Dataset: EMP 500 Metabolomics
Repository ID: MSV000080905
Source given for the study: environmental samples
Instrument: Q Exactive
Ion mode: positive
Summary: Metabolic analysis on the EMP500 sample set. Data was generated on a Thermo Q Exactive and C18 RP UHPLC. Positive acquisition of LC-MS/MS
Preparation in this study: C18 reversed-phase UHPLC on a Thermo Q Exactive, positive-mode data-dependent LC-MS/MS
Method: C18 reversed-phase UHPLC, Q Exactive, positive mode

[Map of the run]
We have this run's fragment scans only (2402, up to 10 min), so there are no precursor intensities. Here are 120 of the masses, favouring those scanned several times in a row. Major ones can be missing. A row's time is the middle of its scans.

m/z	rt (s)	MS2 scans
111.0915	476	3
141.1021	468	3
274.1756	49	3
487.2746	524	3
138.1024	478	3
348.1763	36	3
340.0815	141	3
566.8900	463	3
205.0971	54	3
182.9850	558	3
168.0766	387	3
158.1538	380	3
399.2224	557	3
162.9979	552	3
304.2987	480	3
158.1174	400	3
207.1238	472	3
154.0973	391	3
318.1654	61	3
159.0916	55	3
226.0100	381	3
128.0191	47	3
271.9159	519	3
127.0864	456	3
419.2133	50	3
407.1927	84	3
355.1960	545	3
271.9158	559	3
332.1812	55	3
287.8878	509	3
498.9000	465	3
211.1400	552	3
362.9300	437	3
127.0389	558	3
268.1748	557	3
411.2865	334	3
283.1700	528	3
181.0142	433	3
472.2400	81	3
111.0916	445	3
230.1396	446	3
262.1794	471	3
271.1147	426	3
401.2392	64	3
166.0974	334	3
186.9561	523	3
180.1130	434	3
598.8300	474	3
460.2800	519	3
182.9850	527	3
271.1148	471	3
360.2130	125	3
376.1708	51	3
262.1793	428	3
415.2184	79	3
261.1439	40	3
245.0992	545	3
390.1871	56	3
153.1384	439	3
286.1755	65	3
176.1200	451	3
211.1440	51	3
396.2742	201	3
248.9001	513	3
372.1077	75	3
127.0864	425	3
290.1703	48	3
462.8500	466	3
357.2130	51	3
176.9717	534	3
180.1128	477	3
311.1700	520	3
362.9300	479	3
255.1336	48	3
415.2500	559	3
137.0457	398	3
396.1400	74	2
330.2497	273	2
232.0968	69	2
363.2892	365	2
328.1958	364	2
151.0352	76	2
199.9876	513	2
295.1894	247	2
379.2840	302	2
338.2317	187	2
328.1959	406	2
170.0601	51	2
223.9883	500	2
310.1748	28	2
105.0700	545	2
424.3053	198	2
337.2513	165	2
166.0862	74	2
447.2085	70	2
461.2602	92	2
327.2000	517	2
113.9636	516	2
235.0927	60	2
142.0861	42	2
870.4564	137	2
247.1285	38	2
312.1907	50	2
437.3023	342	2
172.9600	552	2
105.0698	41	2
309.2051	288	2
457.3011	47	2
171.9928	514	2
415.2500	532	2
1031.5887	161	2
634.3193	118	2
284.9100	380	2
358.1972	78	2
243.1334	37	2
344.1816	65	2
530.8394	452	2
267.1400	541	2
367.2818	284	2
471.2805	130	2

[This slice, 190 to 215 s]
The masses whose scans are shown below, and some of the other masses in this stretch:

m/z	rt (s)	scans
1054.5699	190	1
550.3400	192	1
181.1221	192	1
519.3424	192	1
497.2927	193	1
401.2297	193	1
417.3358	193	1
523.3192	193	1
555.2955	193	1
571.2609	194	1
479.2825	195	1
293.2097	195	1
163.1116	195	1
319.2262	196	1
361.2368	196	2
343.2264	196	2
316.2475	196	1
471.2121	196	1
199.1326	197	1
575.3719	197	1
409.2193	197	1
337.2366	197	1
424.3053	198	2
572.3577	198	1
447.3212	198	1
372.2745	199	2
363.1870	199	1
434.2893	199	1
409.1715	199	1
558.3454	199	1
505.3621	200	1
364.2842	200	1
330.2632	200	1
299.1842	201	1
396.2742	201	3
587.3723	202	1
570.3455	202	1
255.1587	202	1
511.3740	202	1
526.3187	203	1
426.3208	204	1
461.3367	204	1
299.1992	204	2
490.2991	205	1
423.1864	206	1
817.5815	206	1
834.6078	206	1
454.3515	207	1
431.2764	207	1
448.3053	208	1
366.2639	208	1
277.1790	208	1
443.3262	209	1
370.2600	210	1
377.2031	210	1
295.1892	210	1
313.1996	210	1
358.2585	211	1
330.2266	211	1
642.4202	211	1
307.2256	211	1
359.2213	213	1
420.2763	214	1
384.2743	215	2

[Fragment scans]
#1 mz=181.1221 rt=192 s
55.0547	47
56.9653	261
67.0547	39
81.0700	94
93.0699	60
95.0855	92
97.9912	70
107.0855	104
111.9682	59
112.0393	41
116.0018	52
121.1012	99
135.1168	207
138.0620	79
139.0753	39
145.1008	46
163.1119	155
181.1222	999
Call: [M+H]+ of C11H16O2; best candidate, uncertain: Dihydroactinidiolide, CC1(C)CCCC2(C)OC(=O)C=C12. Estimated probability 0.58.
Possible structures for C11H16O2 [M+H]+ (probability):
  Dihydroactinidiolide, CC1(C)CCCC2(C)OC(=O)C=C12: 0.58
  6,6,8-trimethyl-2-oxabicyclo[3.3.1]non-7-en-3-one, CC1=CC(C)(C)C2CC(=O)OC1C2: 0.03
  5-(but-3-en-1-yl)-3-propylfuran-2(5H)-one, C=CCCC1C=C(CCC)C(=O)O1: 0.03
  other: 0.36
Peak assignments:
  55.0547 C4H7+
  67.0547 C5H7+
  81.0700 C6H9+
  93.0699 C7H9+
  95.0855 C7H11+
  107.0855 C8H11+
  121.1012 C9H13+
  135.1168 C10H15+
  139.0753 C8H11O2+
  145.1008 C11H13+
  163.1119 C11H15O+
  181.1222 C11H17O2+ precursor

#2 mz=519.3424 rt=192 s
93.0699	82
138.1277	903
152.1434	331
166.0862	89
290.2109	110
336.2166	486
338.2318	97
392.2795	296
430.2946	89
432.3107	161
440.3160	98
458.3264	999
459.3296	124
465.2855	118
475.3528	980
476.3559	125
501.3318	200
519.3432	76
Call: Ion formula probably C29H47N2O6+. Estimated probability 0.80.
Peak assignments:
  93.0699 C7H9+
  138.1277 C9H16N+
  152.1434 C10H18N+
  166.0862 C9H12NO2+
  290.2109 C18H28NO2+
  336.2166 C19H30NO4+
  338.2318 C19H32NO4+
  392.2795 C23H38NO4+
  430.2946 C26H40NO4+
  432.3107 C26H42NO4+
  440.3160 C28H42NO3+
  458.3264 C28H44NO4+
  465.2855 C29H39NO4+•
  475.3528 C28H47N2O4+
  501.3318 C29H45N2O5+
  519.3432 C29H47N2O6+ precursor

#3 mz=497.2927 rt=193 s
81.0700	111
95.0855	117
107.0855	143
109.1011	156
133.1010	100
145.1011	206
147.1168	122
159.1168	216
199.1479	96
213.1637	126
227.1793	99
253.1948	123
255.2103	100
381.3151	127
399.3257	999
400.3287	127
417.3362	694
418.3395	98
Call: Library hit: CARP toxin; C27H48O8S; [M+H-2H2O]+; CC(CCCC(CO)COS(=O)(=O)O)C1CCC2C3C(O)CC4CC(O)CCC4(C)C3CC(O)C12C.
Peak assignments:
  95.0855 C7H11+
  107.0855 C8H11+
  109.1011 C8H13+
  133.1010 C10H13+
  145.1011 C11H13+
  147.1168 C11H15+
  159.1168 C12H15+
  199.1479 C15H19+
  213.1637 C16H21+
  227.1793 C17H23+
  253.1948 C19H25+
  255.2103 C19H27+
  399.3257 C27H43O2+
  417.3362 C27H45O3+

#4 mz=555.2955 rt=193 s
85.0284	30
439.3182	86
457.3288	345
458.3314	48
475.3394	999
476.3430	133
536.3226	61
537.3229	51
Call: Likely formula C27H48O8S ([M+Na]+, ion C27H48NaO8S+). Estimated probability 0.98.
Peak assignments:
  457.3288 C27H46NaO4+
  475.3394 C27H48NaO5+

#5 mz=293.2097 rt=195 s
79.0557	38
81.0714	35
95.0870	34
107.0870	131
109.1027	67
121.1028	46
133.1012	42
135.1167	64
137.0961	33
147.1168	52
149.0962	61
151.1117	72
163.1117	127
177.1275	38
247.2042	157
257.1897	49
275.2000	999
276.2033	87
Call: The ion is C18H29O3+. Estimated probability 0.95.
Peak assignments:
  133.1012 C10H13+
  135.1167 C10H15+
  147.1168 C11H15+
  149.0962 C10H13O+
  151.1117 C10H15O+
  163.1117 C11H15O+
  257.1897 C18H25O+
  275.2000 C18H27O2+

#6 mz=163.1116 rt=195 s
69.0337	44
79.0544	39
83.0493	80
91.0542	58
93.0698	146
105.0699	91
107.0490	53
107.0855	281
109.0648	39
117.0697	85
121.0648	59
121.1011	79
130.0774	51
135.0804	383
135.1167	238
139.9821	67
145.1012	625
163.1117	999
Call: Appears at about the same time as scan 1, and the two masses fit one molecule, C11H16O2, as [M+H]+ there and [M+H-H2O]+ here. So this ion is probably C11H15O+.
Peak assignments:
  69.0337 C4H5O+
  79.0544 C6H7+
  83.0493 C5H7O+
  91.0542 C7H7+
  93.0698 C7H9+
  105.0699 C8H9+
  107.0490 C7H7O+
  107.0855 C8H11+
  109.0648 C7H9O+
  117.0697 C9H9+
  121.0648 C8H9O+
  121.1011 C9H13+
  135.0804 C9H11O+
  135.1167 C10H15+
  145.1012 C11H13+
  163.1117 C11H15O+ precursor

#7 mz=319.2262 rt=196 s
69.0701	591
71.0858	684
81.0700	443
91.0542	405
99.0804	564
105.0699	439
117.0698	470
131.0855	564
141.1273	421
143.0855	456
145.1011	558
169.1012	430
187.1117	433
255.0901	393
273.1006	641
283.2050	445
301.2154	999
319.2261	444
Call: The ion is C20H31O3+. Estimated probability 1.00.
Possible structures for C20H32O4 [M+H-H2O]+ (probability):
  PGB1, CCCCCC(O)C=CC1=C(CCCCCCC(=O)O)C(=O)CC1: 0.47
  other: 0.53
Peak assignments:
  69.0701 C5H9+
  71.0858 C5H11+
  81.0700 C6H9+
  91.0542 C7H7+
  99.0804 C6H11O+
  105.0699 C8H9+
  117.0698 C9H9+
  131.0855 C10H11+
  141.1273 C9H17O+
  143.0855 C11H11+
  145.1011 C11H13+
  169.1012 C13H13+
  187.1117 C13H15O+
  283.2050 C20H27O+
  301.2154 C20H29O2+
  319.2261 C20H31O3+ precursor

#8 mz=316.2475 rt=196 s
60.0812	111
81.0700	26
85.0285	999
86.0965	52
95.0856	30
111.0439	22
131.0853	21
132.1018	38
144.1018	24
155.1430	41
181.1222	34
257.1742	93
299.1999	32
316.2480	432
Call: Lipid CAR 10:0 (C17H33NO4, [M+H]+), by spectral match.
Peak assignments:
  60.0812 C3H10N+
  81.0700 C6H9+
  85.0285 C4H5O2+
  95.0856 C7H11+
  144.1018 C7H14NO2+
  155.1430 C10H19O+
  257.1742 C14H25O4+
  316.2480 C17H34NO4+ precursor

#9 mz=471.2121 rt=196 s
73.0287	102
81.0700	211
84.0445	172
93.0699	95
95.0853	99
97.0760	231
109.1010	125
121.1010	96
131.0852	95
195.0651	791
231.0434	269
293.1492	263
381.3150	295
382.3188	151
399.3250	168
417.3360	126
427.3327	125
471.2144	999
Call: Small ions: 131.0852 C10H11+, 121.1010 C9H13+, 109.1010 C8H13+, 97.0760 C5H9N2+, 95.0853 C7H11+, 93.0699 C7H9+, 84.0445 C4H6NO+, 81.0700 C6H9+, 73.0287 C3H5O2+.

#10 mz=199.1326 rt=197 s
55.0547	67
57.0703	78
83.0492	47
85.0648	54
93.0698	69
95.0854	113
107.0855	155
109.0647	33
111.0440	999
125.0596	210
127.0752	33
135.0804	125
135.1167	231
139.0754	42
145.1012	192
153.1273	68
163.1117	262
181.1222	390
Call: The ion is C11H19O3+. Estimated probability 1.00.
Peak assignments:
  55.0547 C4H7+
  57.0703 C4H9+
  83.0492 C5H7O+
  85.0648 C5H9O+
  93.0698 C7H9+
  95.0854 C7H11+
  107.0855 C8H11+
  111.0440 C6H7O2+
  125.0596 C7H9O2+
  135.0804 C9H11O+
  135.1167 C10H15+
  139.0754 C8H11O2+
  145.1012 C11H13+
  153.1273 C10H17O+
  163.1117 C11H15O+
  181.1222 C11H17O2+

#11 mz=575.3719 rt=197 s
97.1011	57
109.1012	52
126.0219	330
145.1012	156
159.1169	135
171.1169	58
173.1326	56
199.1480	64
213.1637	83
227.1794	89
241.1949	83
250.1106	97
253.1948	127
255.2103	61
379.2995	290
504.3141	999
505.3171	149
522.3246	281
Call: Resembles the [M+NH4]+ spectrum of trihydroxycholestanoic acid (CC(CCCC(C)C1CCC2C3C(O)CC4CC(O)CCC4(C)C3CC(O)C12C)C(=O)O, m/z 468.3684); the precursor differs by +C2H5NO2S. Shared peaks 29, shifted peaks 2. So [M+NH4]+ of C29H51NO7S. Suggests taurine added as an amide. The formula is firmer than the structure.
Peak assignments:
  97.1011 C7H13+
  109.1012 C8H13+
  145.1012 C11H13+
  159.1169 C12H15+
  171.1169 C13H15+
  173.1326 C13H17+
  199.1480 C15H19+
  213.1637 C16H21+
  227.1794 C17H23+
  241.1949 C18H25+
  253.1948 C19H25+
  255.2103 C19H27+
  504.3141 C29H46NO4S+
  522.3246 C29H48NO5S+

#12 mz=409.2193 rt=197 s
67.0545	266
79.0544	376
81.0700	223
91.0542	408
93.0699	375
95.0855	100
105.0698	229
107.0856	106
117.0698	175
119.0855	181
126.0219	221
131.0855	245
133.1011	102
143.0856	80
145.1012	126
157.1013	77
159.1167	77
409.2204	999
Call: Likely formula C22H32O7 ([M+H]+, ion C22H33O7+). Estimated probability 0.72.
Peak assignments:
  67.0545 C5H7+
  79.0544 C6H7+
  81.0700 C6H9+
  91.0542 C7H7+
  93.0699 C7H9+
  95.0855 C7H11+
  105.0698 C8H9+
  107.0856 C8H11+
  117.0698 C9H9+
  119.0855 C9H11+
  131.0855 C10H11+
  133.1011 C10H13+
  143.0856 C11H11+
  145.1012 C11H13+
  157.1013 C12H13+
  159.1167 C12H15+
  409.2204 C22H33O7+ precursor

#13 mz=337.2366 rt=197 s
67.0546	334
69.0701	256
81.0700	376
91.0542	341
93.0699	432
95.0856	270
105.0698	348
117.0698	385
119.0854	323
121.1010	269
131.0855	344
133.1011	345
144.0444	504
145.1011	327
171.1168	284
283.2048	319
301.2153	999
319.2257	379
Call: [M+H]+ of C20H32O4, probably PGB1, CCCCCC(O)C=CC1=C(CCCCCCC(=O)O)C(=O)CC1. Estimated probability 0.72.
Possible structures (probability):
  PGB1, CCCCCC(O)C=CC1=C(CCCCCCC(=O)O)C(=O)CC1 as [M+H]+: 0.72
  dinoprost, CCCCCC(O)C=CC1C(O)CC(O)C1CC=CCCCC(=O)O as [M+H-H2O]+: 0.03
  other: 0.25
Peak assignments:
  67.0546 C5H7+
  69.0701 C5H9+
  81.0700 C6H9+
  91.0542 C7H7+
  93.0699 C7H9+
  95.0856 C7H11+
  105.0698 C8H9+
  117.0698 C9H9+
  119.0854 C9H11+
  121.1010 C9H13+
  131.0855 C10H11+
  133.1011 C10H13+
  145.1011 C11H13+
  171.1168 C13H15+
  283.2048 C20H27O+
  301.2153 C20H29O2+
  319.2257 C20H31O3+

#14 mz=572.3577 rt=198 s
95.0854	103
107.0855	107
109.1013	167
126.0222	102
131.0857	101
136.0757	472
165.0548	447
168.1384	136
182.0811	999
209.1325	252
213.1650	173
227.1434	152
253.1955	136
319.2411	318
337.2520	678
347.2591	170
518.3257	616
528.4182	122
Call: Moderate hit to Tyr-CA, CC(CCC(=O)NC(Cc1ccc(O)cc1)C(=O)O)C1CCC2C3C(O)CC4CC(O)CCC4(C)C3CC(O)C12C; C33H49NO7 as [M+H]+. The formula is firmer than the structure. Alternative with the same formula: Tyr-aMCA (CC(CCC(=O)NC(Cc1ccc(O)cc1)C(=O)O)C1CCC2C3C(O)C(O)C4CC(O)CCC4(C)C3CCC12C).
Peak assignments:
  95.0854 C7H11+
  107.0855 C8H11+
  131.0857 C10H11+
  136.0757 C8H10NO+
  165.0548 C9H9O3+
  182.0811 C9H12NO3+
  209.1325 C16H17+
  227.1434 C16H19O+
  319.2411 C24H31+
  337.2520 C24H33O+
  518.3257 C33H44NO4+

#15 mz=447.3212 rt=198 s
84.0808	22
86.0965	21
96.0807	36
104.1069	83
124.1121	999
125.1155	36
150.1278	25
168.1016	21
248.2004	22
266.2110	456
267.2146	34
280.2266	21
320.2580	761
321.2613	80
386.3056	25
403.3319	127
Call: Ion formula probably C26H43N2O4+. Estimated probability 0.82.
Peak assignments:
  104.1069 C5H14NO+
  124.1121 C8H14N+
  266.2110 C16H28NO2+
  320.2580 C20H34NO2+
  403.3319 C25H43N2O2+

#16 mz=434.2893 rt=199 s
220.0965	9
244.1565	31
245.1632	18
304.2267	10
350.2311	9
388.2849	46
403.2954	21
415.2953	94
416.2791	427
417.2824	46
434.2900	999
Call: The ion is C25H40NO5+. Estimated probability 0.97.
Peak assignments:
  388.2849 C24H38NO3+
  416.2791 C25H38NO4+
  434.2900 C25H40NO5+ precursor

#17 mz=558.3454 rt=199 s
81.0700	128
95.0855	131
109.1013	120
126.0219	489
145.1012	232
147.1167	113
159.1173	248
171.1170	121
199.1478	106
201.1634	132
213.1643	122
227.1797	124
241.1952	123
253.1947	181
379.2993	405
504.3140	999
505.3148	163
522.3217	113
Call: Elutes with scan 11, and the two masses fit one molecule, C29H51NO7S, as [M+NH4]+ there and [M+H]+ here. The ion is then C29H52NO7S+.
Peak assignments:
  81.0700 C6H9+
  95.0855 C7H11+
  109.1013 C8H13+
  126.0219 C2H8NO3S+
  145.1012 C11H13+
  147.1167 C11H15+
  159.1173 C12H15+
  171.1170 C13H15+
  199.1478 C15H19+
  213.1643 C16H21+
  227.1797 C17H23+
  253.1947 C19H25+
  379.2993 C27H39O+
  504.3140 C29H46NO4S+

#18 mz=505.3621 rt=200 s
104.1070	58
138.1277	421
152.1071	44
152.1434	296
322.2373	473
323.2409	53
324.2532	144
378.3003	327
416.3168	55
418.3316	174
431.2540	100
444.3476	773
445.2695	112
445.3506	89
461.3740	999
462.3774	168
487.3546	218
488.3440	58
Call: Ion formula probably C29H49N2O5+. Estimated probability 0.80.
Peak assignments:
  104.1070 C5H14NO+
  138.1277 C9H16N+
  152.1071 C9H14NO+
  152.1434 C10H18N+
  322.2373 C19H32NO3+
  324.2532 C19H34NO3+
  378.3003 C23H40NO3+
  416.3168 C26H42NO3+
  418.3316 C26H44NO3+
  444.3476 C28H46NO3+
  461.3740 C28H49N2O3+
  487.3546 C29H47N2O4+

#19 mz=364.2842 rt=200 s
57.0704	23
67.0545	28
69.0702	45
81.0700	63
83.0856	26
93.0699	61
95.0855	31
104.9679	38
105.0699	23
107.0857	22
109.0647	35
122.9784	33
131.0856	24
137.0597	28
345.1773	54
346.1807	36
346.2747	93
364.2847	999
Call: The ion is C22H38NO3+. Estimated probability 0.99.
Peak assignments:
  57.0704 C4H9+
  67.0545 C5H7+
  69.0702 C5H9+
  81.0700 C6H9+
  83.0856 C6H11+
  93.0699 C7H9+
  95.0855 C7H11+
  105.0699 C8H9+
  107.0857 C8H11+
  109.0647 C7H9O+
  131.0856 C10H11+
  137.0597 C8H9O2+
  346.2747 C22H36NO2+
  364.2847 C22H38NO3+ precursor

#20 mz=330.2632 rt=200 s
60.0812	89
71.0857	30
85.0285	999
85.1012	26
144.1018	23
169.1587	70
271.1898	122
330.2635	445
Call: Lipid: CAR 11:0 (C18H35NO4, [M+H]+).
Peak assignments:
  60.0812 C3H10N+
  85.0285 C4H5O2+
  169.1587 C11H21O+
  271.1898 C15H27O4+
  330.2635 C18H36NO4+ precursor

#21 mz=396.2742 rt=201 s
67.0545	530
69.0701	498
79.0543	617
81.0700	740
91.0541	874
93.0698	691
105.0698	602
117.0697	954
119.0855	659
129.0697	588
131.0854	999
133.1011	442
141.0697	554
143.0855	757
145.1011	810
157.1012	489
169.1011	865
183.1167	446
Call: Likely formula C22H34O5 ([M+NH4]+, ion C22H38NO5+). Estimated probability 0.90.
Peak assignments:
  67.0545 C5H7+
  69.0701 C5H9+
  79.0543 C6H7+
  81.0700 C6H9+
  91.0541 C7H7+
  93.0698 C7H9+
  105.0698 C8H9+
  117.0697 C9H9+
  119.0855 C9H11+
  129.0697 C10H9+
  131.0854 C10H11+
  133.1011 C10H13+
  141.0697 C11H9+
  143.0855 C11H11+
  145.1011 C11H13+
  157.1012 C12H13+
  169.1011 C13H13+
  183.1167 C14H15+

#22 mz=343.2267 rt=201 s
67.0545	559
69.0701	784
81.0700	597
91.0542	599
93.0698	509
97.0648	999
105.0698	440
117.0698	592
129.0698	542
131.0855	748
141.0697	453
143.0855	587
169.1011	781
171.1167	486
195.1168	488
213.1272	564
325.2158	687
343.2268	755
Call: The ion is C22H31O3+. Estimated probability 1.00.
Peak assignments:
  67.0545 C5H7+
  69.0701 C5H9+
  81.0700 C6H9+
  91.0542 C7H7+
  93.0698 C7H9+
  97.0648 C6H9O+
  105.0698 C8H9+
  117.0698 C9H9+
  129.0698 C10H9+
  131.0855 C10H11+
  141.0697 C11H9+
  143.0855 C11H11+
  169.1011 C13H13+
  171.1167 C13H15+
  195.1168 C15H15+
  213.1272 C15H17O+
  325.2158 C22H29O2+
  343.2268 C22H31O3+ precursor

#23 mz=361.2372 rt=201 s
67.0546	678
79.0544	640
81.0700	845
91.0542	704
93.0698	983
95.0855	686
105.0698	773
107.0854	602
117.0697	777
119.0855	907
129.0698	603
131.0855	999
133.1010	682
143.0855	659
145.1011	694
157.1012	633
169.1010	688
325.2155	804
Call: The ion is C22H33O4+. Estimated probability 1.00.
Peak assignments:
  67.0546 C5H7+
  79.0544 C6H7+
  81.0700 C6H9+
  91.0542 C7H7+
  93.0698 C7H9+
  95.0855 C7H11+
  105.0698 C8H9+
  107.0854 C8H11+
  117.0697 C9H9+
  119.0855 C9H11+
  129.0698 C10H9+
  131.0855 C10H11+
  133.1010 C10H13+
  143.0855 C11H11+
  145.1011 C11H13+
  157.1012 C12H13+
  169.1010 C13H13+
  325.2155 C22H29O2+

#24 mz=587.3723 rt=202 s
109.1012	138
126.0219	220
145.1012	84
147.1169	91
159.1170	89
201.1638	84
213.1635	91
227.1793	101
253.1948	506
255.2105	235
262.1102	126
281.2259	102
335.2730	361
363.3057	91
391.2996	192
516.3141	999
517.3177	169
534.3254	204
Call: Likely formula C30H51NO7S ([M+NH4]+, ion C30H55N2O7S+). Estimated probability 0.95. Likely class: Steroids and steroid derivatives.
Possible structures for C30H51NO7S [M+NH4]+ (probability):
  CC(C=CC(C)C1CCC2C3C(O)CC4CC(O)CCC4(C)C3CC(O)C12C)C(C)C(=O)NCCS(=O)(=O)O (in silico): 0.11
  other: 0.89
Peak assignments:
  109.1012 C8H13+
  126.0219 C2H8NO3S+
  145.1012 C11H13+
  147.1169 C11H15+
  159.1170 C12H15+
  201.1638 C15H21+
  213.1635 C16H21+
  227.1793 C17H23+
  253.1948 C19H25+
  255.2105 C19H27+
  262.1102 C11H20NO4S+
  281.2259 C21H29+
  335.2730 C17H39N2O2S+
  516.3141 C30H46NO4S+
  534.3254 C30H48NO5S+

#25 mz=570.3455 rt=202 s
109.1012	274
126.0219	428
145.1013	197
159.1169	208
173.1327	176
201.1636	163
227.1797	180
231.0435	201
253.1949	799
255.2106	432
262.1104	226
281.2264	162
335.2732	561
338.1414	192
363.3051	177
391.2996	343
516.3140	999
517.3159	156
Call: Appears at about the same time as scan 24, and together they fit one molecule, C30H51NO7S, as [M+NH4]+ there and [M+H]+ here. That would make the ion C30H52NO7S+.
Peak assignments:
  109.1012 C8H13+
  126.0219 C2H8NO3S+
  145.1013 C11H13+
  159.1169 C12H15+
  173.1327 C13H17+
  201.1636 C15H21+
  227.1797 C17H23+
  253.1949 C19H25+
  255.2106 C19H27+
  262.1104 C11H20NO4S+
  281.2264 C21H29+
  338.1414 C17H24NO4S+
  363.3051 C27H39+
  391.2996 C28H39O+
  516.3140 C30H46NO4S+

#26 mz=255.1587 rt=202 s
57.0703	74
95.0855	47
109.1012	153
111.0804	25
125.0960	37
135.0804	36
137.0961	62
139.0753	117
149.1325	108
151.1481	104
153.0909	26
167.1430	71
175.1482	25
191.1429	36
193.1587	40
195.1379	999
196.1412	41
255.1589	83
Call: The ion is C14H23O4+. Estimated probability 0.99.
Peak assignments:
  57.0703 C4H9+
  95.0855 C7H11+
  109.1012 C8H13+
  137.0961 C9H13O+
  139.0753 C8H11O2+
  149.1325 C11H17+
  151.1481 C11H19+
  167.1430 C11H19O+
  195.1379 C12H19O2+
  255.1589 C14H23O4+ precursor

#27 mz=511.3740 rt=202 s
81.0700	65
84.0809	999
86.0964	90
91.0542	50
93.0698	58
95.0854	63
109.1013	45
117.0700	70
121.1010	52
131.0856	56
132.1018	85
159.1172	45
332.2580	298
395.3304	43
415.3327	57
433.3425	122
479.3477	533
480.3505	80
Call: Ion formula probably C28H51N2O6+. This scan alone may not settle the call. Estimated probability 0.71.
Peak assignments:
  81.0700 C6H9+
  84.0809 C5H10N+
  86.0964 C5H12N+
  91.0542 C7H7+
  93.0698 C7H9+
  95.0854 C7H11+
  109.1013 C8H13+
  117.0700 C9H9+
  121.1010 C9H13+
  131.0856 C10H11+
  132.1018 C6H14NO2+
  159.1172 C12H15+
  332.2580 C21H34NO2+
  415.3327 C26H43N2O2+
  433.3425 C26H45N2O3+
  479.3477 C27H47N2O5+

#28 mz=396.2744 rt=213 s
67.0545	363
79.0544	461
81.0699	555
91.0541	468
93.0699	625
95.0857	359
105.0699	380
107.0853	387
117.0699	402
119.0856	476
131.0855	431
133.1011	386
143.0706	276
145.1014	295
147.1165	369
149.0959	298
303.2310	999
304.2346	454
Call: The ion is C22H38NO5+. Estimated probability 1.00.
Peak assignments:
  67.0545 C5H7+
  79.0544 C6H7+
  81.0699 C6H9+
  91.0541 C7H7+
  93.0699 C7H9+
  95.0857 C7H11+
  105.0699 C8H9+
  107.0853 C8H11+
  117.0699 C9H9+
  119.0856 C9H11+
  131.0855 C10H11+
  133.1011 C10H13+
  143.0706 C7H11O3+
  145.1014 C11H13+
  147.1165 C11H15+
  149.0959 C10H13O+
  303.2310 C20H31O2+

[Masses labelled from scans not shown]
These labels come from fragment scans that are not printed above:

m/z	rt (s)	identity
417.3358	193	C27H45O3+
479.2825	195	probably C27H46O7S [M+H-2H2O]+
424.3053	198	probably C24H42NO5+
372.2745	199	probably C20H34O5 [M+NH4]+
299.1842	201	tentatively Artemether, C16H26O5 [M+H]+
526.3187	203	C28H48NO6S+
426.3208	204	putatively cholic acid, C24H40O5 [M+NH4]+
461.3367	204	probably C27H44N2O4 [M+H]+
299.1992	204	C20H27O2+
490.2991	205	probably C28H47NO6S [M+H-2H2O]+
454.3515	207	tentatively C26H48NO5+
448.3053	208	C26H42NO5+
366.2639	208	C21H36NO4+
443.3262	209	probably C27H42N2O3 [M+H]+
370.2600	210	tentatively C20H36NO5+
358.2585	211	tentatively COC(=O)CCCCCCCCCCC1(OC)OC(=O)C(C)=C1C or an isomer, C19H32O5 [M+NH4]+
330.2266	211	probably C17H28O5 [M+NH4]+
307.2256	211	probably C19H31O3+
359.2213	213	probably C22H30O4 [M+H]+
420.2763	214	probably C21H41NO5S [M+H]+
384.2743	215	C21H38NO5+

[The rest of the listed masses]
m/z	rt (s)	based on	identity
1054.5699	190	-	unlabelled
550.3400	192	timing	probably [M+NH4]+ of the molecule that gives 497.2927 (putatively CARP toxin)
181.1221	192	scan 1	tentatively Dihydroactinidiolide, C11H16O2 [M+H]+
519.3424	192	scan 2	tentatively C29H47N2O6+
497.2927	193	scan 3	putatively CARP toxin, C27H48O8S [M+H-2H2O]+
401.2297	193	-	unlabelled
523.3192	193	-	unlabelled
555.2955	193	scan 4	probably C27H48O8S [M+Na]+
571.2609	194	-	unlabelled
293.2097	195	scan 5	C18H29O3+
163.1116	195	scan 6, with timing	probably [M+H-H2O]+ of the molecule that gives 181.1221 (tentatively Dihydroactinidiolide)
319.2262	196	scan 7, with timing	probably [M+H-H2O]+ of the molecule that gives 337.2366 (likely PGB1)
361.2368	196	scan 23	C22H33O4+
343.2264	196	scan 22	C22H31O3+
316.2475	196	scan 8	putatively CAR 10:0, C17H33NO4 [M+H]+
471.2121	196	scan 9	unlabelled
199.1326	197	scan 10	C11H19O3+
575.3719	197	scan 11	probably C29H51NO7S [M+NH4]+
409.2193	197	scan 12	probably C22H32O7 [M+H]+
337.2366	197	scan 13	likely PGB1, C20H32O4 [M+H]+
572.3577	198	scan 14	tentatively Tyr-CA or an isomer, C33H49NO7 [M+H]+
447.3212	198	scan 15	tentatively C26H43N2O4+
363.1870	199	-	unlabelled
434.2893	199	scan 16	C25H40NO5+
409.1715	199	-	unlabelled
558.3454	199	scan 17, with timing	probably [M+H]+ of the molecule that gives 575.3719 (C29H51NO7S)
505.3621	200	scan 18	tentatively C29H49N2O5+
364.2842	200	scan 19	C22H38NO3+
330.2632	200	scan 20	CAR 11:0, C18H35NO4 [M+H]+
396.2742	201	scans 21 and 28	probably C22H34O5 [M+NH4]+
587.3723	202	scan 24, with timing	probably [M+NH4]+ of the molecule that gives 570.3455 (C30H51NO7S)
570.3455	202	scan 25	probably C30H51NO7S [M+H]+
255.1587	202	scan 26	C14H23O4+
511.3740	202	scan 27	tentatively C28H51N2O6+
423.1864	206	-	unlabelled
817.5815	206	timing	probably [2M+H]+ of the molecule that gives 426.3208 (putatively cholic acid)
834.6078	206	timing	probably [2M+NH4]+ of the molecule that gives 426.3208 (putatively cholic acid)
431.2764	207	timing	probably [M+Na]+ of the molecule that gives 426.3208 (putatively cholic acid)
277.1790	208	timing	probably [M+H-2H2O]+ of the molecule that gives 330.2266 (C17H28O5)
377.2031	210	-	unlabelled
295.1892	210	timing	probably [M+H-H2O]+ of the molecule that gives 330.2266 (C17H28O5)
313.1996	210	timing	probably [M+H]+ of the molecule that gives 330.2266 (C17H28O5)
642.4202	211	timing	probably [2M+NH4]+ of the molecule that gives 330.2266 (C17H28O5)

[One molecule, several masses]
- At 192 s, 2 masses probably come from one molecule, tentatively Dihydroactinidiolide (C11H16O2): 181.1221 [M+H]+ and 163.1116 [M+H-H2O]+.
- At 193 s, 2 masses probably come from one molecule, putatively CARP toxin (C27H48O8S): 497.2927 [M+H-2H2O]+ and 550.3400 [M+NH4]+.
- At 197 s, 2 masses probably come from one molecule, C29H51NO7S: 575.3719 [M+NH4]+ and 558.3454 [M+H]+.
- At 197 s, 2 masses probably come from one molecule, likely PGB1 (C20H32O4): 337.2366 [M+H]+ and 319.2262 [M+H-H2O]+.
- At 202 s, 2 masses probably come from one molecule, C30H51NO7S: 570.3455 [M+H]+ and 587.3723 [M+NH4]+.
- At 204 s, 4 masses probably come from one molecule, putatively cholic acid (C24H40O5): 426.3208 [M+NH4]+, 431.2764 [M+Na]+, 817.5815 [2M+H]+ and 834.6078 [2M+NH4]+.
- At 211 s, 5 masses probably come from one molecule, C17H28O5: 330.2266 [M+NH4]+, 313.1996 [M+H]+, 295.1892 [M+H-H2O]+, 277.1790 [M+H-2H2O]+ and 642.4202 [2M+NH4]+.